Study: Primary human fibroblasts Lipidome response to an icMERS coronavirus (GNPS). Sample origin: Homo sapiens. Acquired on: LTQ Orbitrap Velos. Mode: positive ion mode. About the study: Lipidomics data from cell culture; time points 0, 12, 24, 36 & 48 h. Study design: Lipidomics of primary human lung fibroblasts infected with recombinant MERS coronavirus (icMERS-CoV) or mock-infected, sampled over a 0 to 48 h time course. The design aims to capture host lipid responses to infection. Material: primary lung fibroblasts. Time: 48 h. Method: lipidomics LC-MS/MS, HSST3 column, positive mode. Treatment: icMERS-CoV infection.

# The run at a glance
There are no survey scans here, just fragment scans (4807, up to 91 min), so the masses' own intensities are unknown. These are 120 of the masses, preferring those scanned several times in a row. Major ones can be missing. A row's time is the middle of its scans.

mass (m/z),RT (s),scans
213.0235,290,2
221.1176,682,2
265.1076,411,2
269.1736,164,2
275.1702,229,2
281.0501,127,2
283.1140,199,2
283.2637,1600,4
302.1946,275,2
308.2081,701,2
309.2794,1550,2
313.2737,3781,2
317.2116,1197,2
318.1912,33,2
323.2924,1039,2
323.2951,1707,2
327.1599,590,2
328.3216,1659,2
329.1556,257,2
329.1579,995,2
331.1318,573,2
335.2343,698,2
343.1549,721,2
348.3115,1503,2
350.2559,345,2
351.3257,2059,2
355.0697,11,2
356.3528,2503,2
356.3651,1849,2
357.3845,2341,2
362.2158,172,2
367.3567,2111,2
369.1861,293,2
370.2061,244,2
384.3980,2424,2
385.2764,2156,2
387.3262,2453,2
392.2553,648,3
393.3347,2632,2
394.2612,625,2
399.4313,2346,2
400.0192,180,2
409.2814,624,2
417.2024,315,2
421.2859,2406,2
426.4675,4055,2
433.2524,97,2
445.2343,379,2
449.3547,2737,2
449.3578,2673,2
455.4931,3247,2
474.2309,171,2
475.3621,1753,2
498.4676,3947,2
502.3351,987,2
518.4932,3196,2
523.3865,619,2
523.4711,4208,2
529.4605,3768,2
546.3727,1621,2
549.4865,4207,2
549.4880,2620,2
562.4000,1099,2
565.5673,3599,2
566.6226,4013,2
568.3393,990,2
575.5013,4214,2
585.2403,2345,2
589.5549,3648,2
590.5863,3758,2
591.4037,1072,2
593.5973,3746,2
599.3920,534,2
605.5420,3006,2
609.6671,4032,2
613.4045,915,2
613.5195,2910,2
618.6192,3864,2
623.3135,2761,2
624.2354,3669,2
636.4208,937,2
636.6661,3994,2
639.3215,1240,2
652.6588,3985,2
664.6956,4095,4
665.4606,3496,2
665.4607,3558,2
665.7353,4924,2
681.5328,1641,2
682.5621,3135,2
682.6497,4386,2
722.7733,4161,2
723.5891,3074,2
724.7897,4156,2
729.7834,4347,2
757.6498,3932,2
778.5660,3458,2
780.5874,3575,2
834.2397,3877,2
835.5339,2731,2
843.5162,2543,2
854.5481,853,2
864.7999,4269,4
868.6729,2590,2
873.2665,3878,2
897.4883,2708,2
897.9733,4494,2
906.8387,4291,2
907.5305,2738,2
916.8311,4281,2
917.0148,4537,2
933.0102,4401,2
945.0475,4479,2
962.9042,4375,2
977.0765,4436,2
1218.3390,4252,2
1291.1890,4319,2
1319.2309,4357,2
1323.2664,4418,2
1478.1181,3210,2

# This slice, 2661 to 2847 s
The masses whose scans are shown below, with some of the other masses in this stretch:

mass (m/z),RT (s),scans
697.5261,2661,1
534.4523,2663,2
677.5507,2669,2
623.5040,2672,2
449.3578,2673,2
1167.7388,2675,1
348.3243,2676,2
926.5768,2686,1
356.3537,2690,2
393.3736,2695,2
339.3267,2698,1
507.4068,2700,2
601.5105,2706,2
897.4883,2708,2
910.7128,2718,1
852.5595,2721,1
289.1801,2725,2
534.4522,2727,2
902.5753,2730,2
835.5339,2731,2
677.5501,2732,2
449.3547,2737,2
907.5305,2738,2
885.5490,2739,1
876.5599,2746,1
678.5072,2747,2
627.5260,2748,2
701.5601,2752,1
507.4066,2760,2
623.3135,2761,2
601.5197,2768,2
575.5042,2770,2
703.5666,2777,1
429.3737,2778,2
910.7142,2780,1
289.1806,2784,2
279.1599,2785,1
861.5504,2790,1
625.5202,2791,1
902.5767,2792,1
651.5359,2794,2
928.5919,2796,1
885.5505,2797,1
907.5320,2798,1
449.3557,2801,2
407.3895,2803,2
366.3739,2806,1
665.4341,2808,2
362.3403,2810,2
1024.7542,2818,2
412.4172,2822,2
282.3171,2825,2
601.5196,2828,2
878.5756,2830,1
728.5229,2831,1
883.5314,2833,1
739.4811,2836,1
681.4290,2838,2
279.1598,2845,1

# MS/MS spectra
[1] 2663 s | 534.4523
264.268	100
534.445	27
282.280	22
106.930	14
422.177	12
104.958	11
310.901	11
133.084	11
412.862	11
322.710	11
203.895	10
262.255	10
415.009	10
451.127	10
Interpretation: Best ion formula, uncertain: C33H60NO4+. Estimated probability 0.55.
Peak formulas, by exact mass:
264.268: C18H34N+
282.280: C18H36NO+

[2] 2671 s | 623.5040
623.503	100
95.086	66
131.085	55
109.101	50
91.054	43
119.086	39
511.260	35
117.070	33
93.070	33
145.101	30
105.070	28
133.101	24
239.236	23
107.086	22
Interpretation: Likely formula C41H68O5 ([M+H-H2O]+, ion C41H67O4+). Estimated probability 0.95. Class: Glycerolipids.
Peak formulas, by exact mass:
91.054: C7H7+
93.070: C7H9+
95.086: C7H11+
105.070: C8H9+
107.086: C8H11+
109.101: C8H13+
117.070: C9H9+
119.086: C9H11+
131.085: C10H11+
133.101: C10H13+
145.101: C11H13+
239.236: C16H31O+
623.503: precursor

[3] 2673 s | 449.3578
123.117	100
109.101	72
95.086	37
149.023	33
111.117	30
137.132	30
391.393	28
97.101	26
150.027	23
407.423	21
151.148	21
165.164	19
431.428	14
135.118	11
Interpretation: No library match. Ranked ion formulas (unconfirmed): C23H49N2O6+ 0.27. Low-mass fragments fit 165.164 C12H21+, 137.132 C10H17+, 135.118 C10H15+, 123.117 C9H15+, 111.117 C8H15+, 109.101 C8H13+, 97.101 C7H13+, 95.086 C7H11+.

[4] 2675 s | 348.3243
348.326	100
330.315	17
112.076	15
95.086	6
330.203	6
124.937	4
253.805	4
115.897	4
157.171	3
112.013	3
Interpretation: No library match. Ranked ion formulas (unconfirmed): C23H42NO+ 0.84. If right, neutral C23H41NO, [M+H]+. Under C23H42NO+: assigned product ions: 330.315 C23H40N+, 112.076 C6H10NO+, 95.086 C7H11+. Losses from the precursor: H2O to 330.315.

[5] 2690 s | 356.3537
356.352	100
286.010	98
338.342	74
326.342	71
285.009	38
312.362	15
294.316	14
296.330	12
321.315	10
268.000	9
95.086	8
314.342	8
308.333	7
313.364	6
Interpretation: Likely formula C22H45NO2 ([M+H]+, ion C22H46NO2+). Estimated probability 0.84.
Peak formulas, by exact mass:
95.086: C7H11+
294.316: C20H40N+ (loss of C2H6O2)
296.330: C20H42N+ (loss of C2H4O2)
308.333: C21H42N+ (loss of CH4O2)
312.362: C21H46N+ (loss of CO2)
314.342: C20H44NO+ (loss of C2H2O)
321.315: C22H41O+ (loss of H2O + NH3)
326.342: C21H44NO+ (loss of CH2O)
338.342: C22H44NO+ (loss of H2O)
356.352: precursor

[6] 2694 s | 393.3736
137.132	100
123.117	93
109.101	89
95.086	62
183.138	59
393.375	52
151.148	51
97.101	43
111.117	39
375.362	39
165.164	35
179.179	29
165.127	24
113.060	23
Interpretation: Best ion formula, uncertain: C26H49O2+. Estimated probability 0.82.
Peak formulas, by exact mass:
95.086: C7H11+
97.101: C7H13+
109.101: C8H13+
111.117: C8H15+
113.060: C6H9O2+
123.117: C9H15+
137.132: C10H17+
151.148: C11H19+
165.127: C11H17O+
165.164: C12H21+
179.179: C13H23+
183.138: C11H19O2+
375.362: C26H47O+ (loss of H2O)
393.375: precursor

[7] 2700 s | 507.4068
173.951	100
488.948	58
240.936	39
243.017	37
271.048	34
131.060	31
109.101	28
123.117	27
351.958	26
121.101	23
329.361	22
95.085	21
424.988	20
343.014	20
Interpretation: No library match. Formula: undetermined. Low-mass fragments fit 123.117 C9H15+, 121.101 C9H13+, 109.101 C8H13+, 95.085 C7H11+.

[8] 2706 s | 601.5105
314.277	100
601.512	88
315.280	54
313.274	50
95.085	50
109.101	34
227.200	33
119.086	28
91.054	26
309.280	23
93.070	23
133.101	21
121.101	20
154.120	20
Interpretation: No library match. Formula: undetermined. Low-mass fragments fit 133.101 C10H13+, 121.101 C9H13+, 119.086 C9H11+, 109.101 C8H13+, 95.085 C7H11+, 93.070 C7H9+, 91.054 C7H7+.

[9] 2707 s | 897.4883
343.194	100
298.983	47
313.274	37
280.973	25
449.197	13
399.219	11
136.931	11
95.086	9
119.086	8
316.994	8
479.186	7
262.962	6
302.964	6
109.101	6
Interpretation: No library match. Formula: undetermined. Low-mass fragments fit 119.086 C9H11+, 109.101 C8H13+, 95.086 C7H11+.

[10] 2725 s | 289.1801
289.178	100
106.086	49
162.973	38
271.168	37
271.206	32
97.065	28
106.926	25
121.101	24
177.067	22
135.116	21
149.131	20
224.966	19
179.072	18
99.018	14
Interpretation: Likely formula C18H24O3 ([M+H]+, ion C18H25O3+).

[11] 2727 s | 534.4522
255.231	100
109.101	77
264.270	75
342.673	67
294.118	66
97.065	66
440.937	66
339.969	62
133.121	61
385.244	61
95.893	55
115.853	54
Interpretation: Best ion formula, uncertain: C33H60NO4+.

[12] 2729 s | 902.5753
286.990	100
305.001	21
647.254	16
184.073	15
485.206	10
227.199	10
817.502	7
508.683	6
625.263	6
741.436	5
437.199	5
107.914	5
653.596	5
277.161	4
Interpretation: Tentatively the lipid PI 38:5 (C47H81O13P, [M+NH4]+). A better scan would help confirm this. Estimated probability 0.52.
Peak formulas, by exact mass:
184.073: C5H15NO4P+
227.199: C14H27O2+
817.502: C46H74O10P+

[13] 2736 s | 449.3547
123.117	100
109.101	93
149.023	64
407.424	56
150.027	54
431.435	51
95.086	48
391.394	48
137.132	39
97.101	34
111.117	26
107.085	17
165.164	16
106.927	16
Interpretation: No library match. Formula: undetermined. Low-mass fragments fit 165.164 C12H21+, 137.132 C10H17+, 123.117 C9H15+, 111.117 C8H15+, 109.101 C8H13+, 107.085 C8H11+, 97.101 C7H13+, 95.086 C7H11+.

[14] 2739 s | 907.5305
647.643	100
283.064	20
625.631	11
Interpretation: Composition C47H81NaO13P+; not identified further. A better scan would help confirm this. Much of the strong signal is not assigned to this ion.

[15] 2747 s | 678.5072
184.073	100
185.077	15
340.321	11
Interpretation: phosphatidylcholine; PC 28:0; C36H72NO8P; [M+H]+.
Peak formulas, by exact mass:
184.073: C5H15NO4P+
340.321: C21H42NO2+

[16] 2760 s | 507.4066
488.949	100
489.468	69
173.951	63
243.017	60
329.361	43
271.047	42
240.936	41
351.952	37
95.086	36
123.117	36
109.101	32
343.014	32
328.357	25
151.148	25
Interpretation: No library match. Formula: undetermined. Low-mass fragments fit 151.148 C11H19+, 123.117 C9H15+, 109.101 C8H13+, 95.086 C7H11+.

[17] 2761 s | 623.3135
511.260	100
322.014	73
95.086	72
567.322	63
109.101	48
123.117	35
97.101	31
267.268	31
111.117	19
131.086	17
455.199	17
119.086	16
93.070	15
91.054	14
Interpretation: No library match. Formula: undetermined. Low-mass fragments fit 131.086 C10H11+, 123.117 C9H15+, 119.086 C9H11+, 111.117 C8H15+, 109.101 C8H13+, 97.101 C7H13+, 95.086 C7H11+, 93.070 C7H9+, 91.054 C7H7+.

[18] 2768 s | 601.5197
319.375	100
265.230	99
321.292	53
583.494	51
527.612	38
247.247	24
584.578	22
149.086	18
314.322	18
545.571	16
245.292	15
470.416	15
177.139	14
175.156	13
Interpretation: Best ion formula, uncertain: C39H69O4+. A better scan would help confirm this.

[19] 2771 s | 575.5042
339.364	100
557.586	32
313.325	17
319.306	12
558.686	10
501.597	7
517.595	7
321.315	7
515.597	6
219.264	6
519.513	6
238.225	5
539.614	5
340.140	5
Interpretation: Best ion formula, uncertain: C37H67O4+. Estimated probability 0.53.
Peak formulas, by exact mass:
321.315: C22H41O+
339.364: C23H47O+
519.513: C35H67O2+ (loss of C2O2)

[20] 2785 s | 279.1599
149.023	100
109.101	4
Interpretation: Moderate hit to Dibutyl phthalate, CCCCOC(=O)c1ccccc1C(=O)OCCCC; C16H22O4 as [M+H]+. The formula is firmer than the structure. Belongs to Benzenoids / Benzene and substituted derivatives.
Peak formulas, by exact mass:
109.101: C8H13+
149.023: C8H5O3+

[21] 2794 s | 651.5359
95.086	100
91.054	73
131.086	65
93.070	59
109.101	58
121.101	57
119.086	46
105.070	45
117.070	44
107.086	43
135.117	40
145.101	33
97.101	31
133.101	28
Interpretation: Likely formula C43H72O5 ([M+H-H2O]+, ion C43H71O4+). Estimated probability 0.93. Class: Glycerolipids.
Peak formulas, by exact mass:
91.054: C7H7+
93.070: C7H9+
95.086: C7H11+
97.101: C7H13+
105.070: C8H9+
107.086: C8H11+
109.101: C8H13+
117.070: C9H9+
119.086: C9H11+
121.101: C9H13+
131.086: C10H11+
133.101: C10H13+
135.117: C10H15+
145.101: C11H13+

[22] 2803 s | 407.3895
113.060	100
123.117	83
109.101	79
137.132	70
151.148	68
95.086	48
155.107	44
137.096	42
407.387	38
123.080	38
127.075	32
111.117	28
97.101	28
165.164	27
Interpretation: Composition C27H51O2+; not identified further. Estimated probability 0.94.
Peak formulas, by exact mass:
95.086: C7H11+
97.101: C7H13+
109.101: C8H13+
111.117: C8H15+
113.060: C6H9O2+
123.080: C8H11O+
123.117: C9H15+
127.075: C7H11O2+
137.096: C9H13O+
137.132: C10H17+
151.148: C11H19+
155.107: C9H15O2+
165.164: C12H21+
407.387: precursor

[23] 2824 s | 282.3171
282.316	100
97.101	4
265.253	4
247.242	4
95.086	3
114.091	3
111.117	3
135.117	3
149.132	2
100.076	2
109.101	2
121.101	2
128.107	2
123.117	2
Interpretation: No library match. Formula: undetermined. Low-mass fragments fit 111.117 C8H15+, 97.101 C7H13+.

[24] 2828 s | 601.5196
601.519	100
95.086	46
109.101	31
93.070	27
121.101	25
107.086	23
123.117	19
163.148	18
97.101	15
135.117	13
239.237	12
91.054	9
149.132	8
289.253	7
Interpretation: Likely formula C39H70O5 ([M+H-H2O]+, ion C39H69O4+). Estimated probability 0.96. Class: Glycerolipids.
Peak formulas, by exact mass:
91.054: C7H7+
93.070: C7H9+
95.086: C7H11+
97.101: C7H13+
107.086: C8H11+
109.101: C8H13+
121.101: C9H13+
123.117: C9H15+
135.117: C10H15+
149.132: C11H17+
163.148: C12H19+
239.237: C16H31O+
289.253: C20H33O+
601.519: precursor

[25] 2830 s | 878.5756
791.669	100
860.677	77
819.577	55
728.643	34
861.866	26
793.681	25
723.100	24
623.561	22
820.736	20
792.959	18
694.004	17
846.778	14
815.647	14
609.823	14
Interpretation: Best ion formula, uncertain: C45H85NO13P+. Much of the strong signal is not assigned to this ion.

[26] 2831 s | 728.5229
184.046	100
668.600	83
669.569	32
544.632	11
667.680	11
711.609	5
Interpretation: Best ion formula, uncertain: C40H75NO8P+. A better scan would help confirm this. Much of the strong signal is not assigned to this ion.

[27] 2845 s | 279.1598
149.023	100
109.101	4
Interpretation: Level 3: C16H22O4 | [M+H]+ | Dibutyl phthalate or isomer | CCCCOC(=O)c1ccccc1C(=O)OCCCC. Class: Benzene and substituted derivatives.
Peak formulas, by exact mass:
109.101: C8H13+
149.023: C8H5O3+

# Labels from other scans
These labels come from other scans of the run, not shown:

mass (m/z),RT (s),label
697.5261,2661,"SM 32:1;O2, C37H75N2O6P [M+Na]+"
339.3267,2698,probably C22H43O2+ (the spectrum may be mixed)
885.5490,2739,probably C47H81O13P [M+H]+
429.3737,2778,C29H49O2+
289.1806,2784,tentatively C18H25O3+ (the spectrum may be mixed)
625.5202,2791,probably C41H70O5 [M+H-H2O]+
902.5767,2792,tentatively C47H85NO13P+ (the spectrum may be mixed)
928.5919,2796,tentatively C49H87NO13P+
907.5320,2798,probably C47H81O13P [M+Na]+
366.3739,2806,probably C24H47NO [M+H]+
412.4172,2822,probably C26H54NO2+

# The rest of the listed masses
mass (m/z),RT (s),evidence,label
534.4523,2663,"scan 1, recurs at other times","tentatively C33H60NO4+ (perhaps background, or a peak's tail)"
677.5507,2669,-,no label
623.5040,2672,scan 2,probably C41H68O5 [M+H-H2O]+
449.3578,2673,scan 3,no label
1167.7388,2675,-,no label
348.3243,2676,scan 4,no label
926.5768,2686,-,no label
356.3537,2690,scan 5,probably C22H45NO2 [M+H]+
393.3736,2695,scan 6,tentatively C26H49O2+
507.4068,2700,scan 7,no label
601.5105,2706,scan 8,no label
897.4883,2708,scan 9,no label
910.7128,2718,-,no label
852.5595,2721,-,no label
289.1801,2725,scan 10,probably C18H24O3 [M+H]+
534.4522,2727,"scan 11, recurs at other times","tentatively C33H60NO4+ (perhaps background, or a peak's tail)"
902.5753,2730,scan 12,"tentatively PI 38:5, C47H81O13P [M+NH4]+"
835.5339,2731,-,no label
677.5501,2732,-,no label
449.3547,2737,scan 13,no label
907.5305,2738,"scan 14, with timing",probably [M+Na]+ of the molecule that gives 885.5490 (C47H81O13P)
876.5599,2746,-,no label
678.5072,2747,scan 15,"PC 28:0, C36H72NO8P [M+H]+"
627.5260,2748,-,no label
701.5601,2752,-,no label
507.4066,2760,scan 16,no label
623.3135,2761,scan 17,no label
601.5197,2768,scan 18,tentatively C39H69O4+
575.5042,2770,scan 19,tentatively C37H67O4+
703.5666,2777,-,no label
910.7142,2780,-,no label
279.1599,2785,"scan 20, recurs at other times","tentatively Dibutyl phthalate or an isomer, C16H22O4 [M+H]+, usually a lab contaminant (perhaps background, or a peak's tail)"
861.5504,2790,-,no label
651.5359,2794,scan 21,probably C43H72O5 [M+H-H2O]+
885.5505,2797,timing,probably [M+H]+ of the molecule that gives 907.5320 (C47H81O13P)
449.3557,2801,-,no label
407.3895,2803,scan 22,C27H51O2+
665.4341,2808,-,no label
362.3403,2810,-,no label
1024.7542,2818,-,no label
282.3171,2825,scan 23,no label
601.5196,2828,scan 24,probably C39H70O5 [M+H-H2O]+
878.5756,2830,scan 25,tentatively C45H85NO13P+ (the spectrum may be mixed)
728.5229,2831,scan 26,tentatively C40H75NO8P+ (the spectrum may be mixed)
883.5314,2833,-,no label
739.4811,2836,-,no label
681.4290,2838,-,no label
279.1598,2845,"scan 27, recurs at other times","tentatively Dibutyl phthalate or an isomer, C16H22O4 [M+H]+, usually a lab contaminant (perhaps background, or a peak's tail)"

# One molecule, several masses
- At 2739 s, 2 masses probably come from one molecule, C47H81O13P: 885.5490 [M+H]+ and 907.5305 [M+Na]+.
- At 2798 s, 2 masses probably come from one molecule, C47H81O13P: 907.5320 [M+Na]+ and 885.5505 [M+H]+.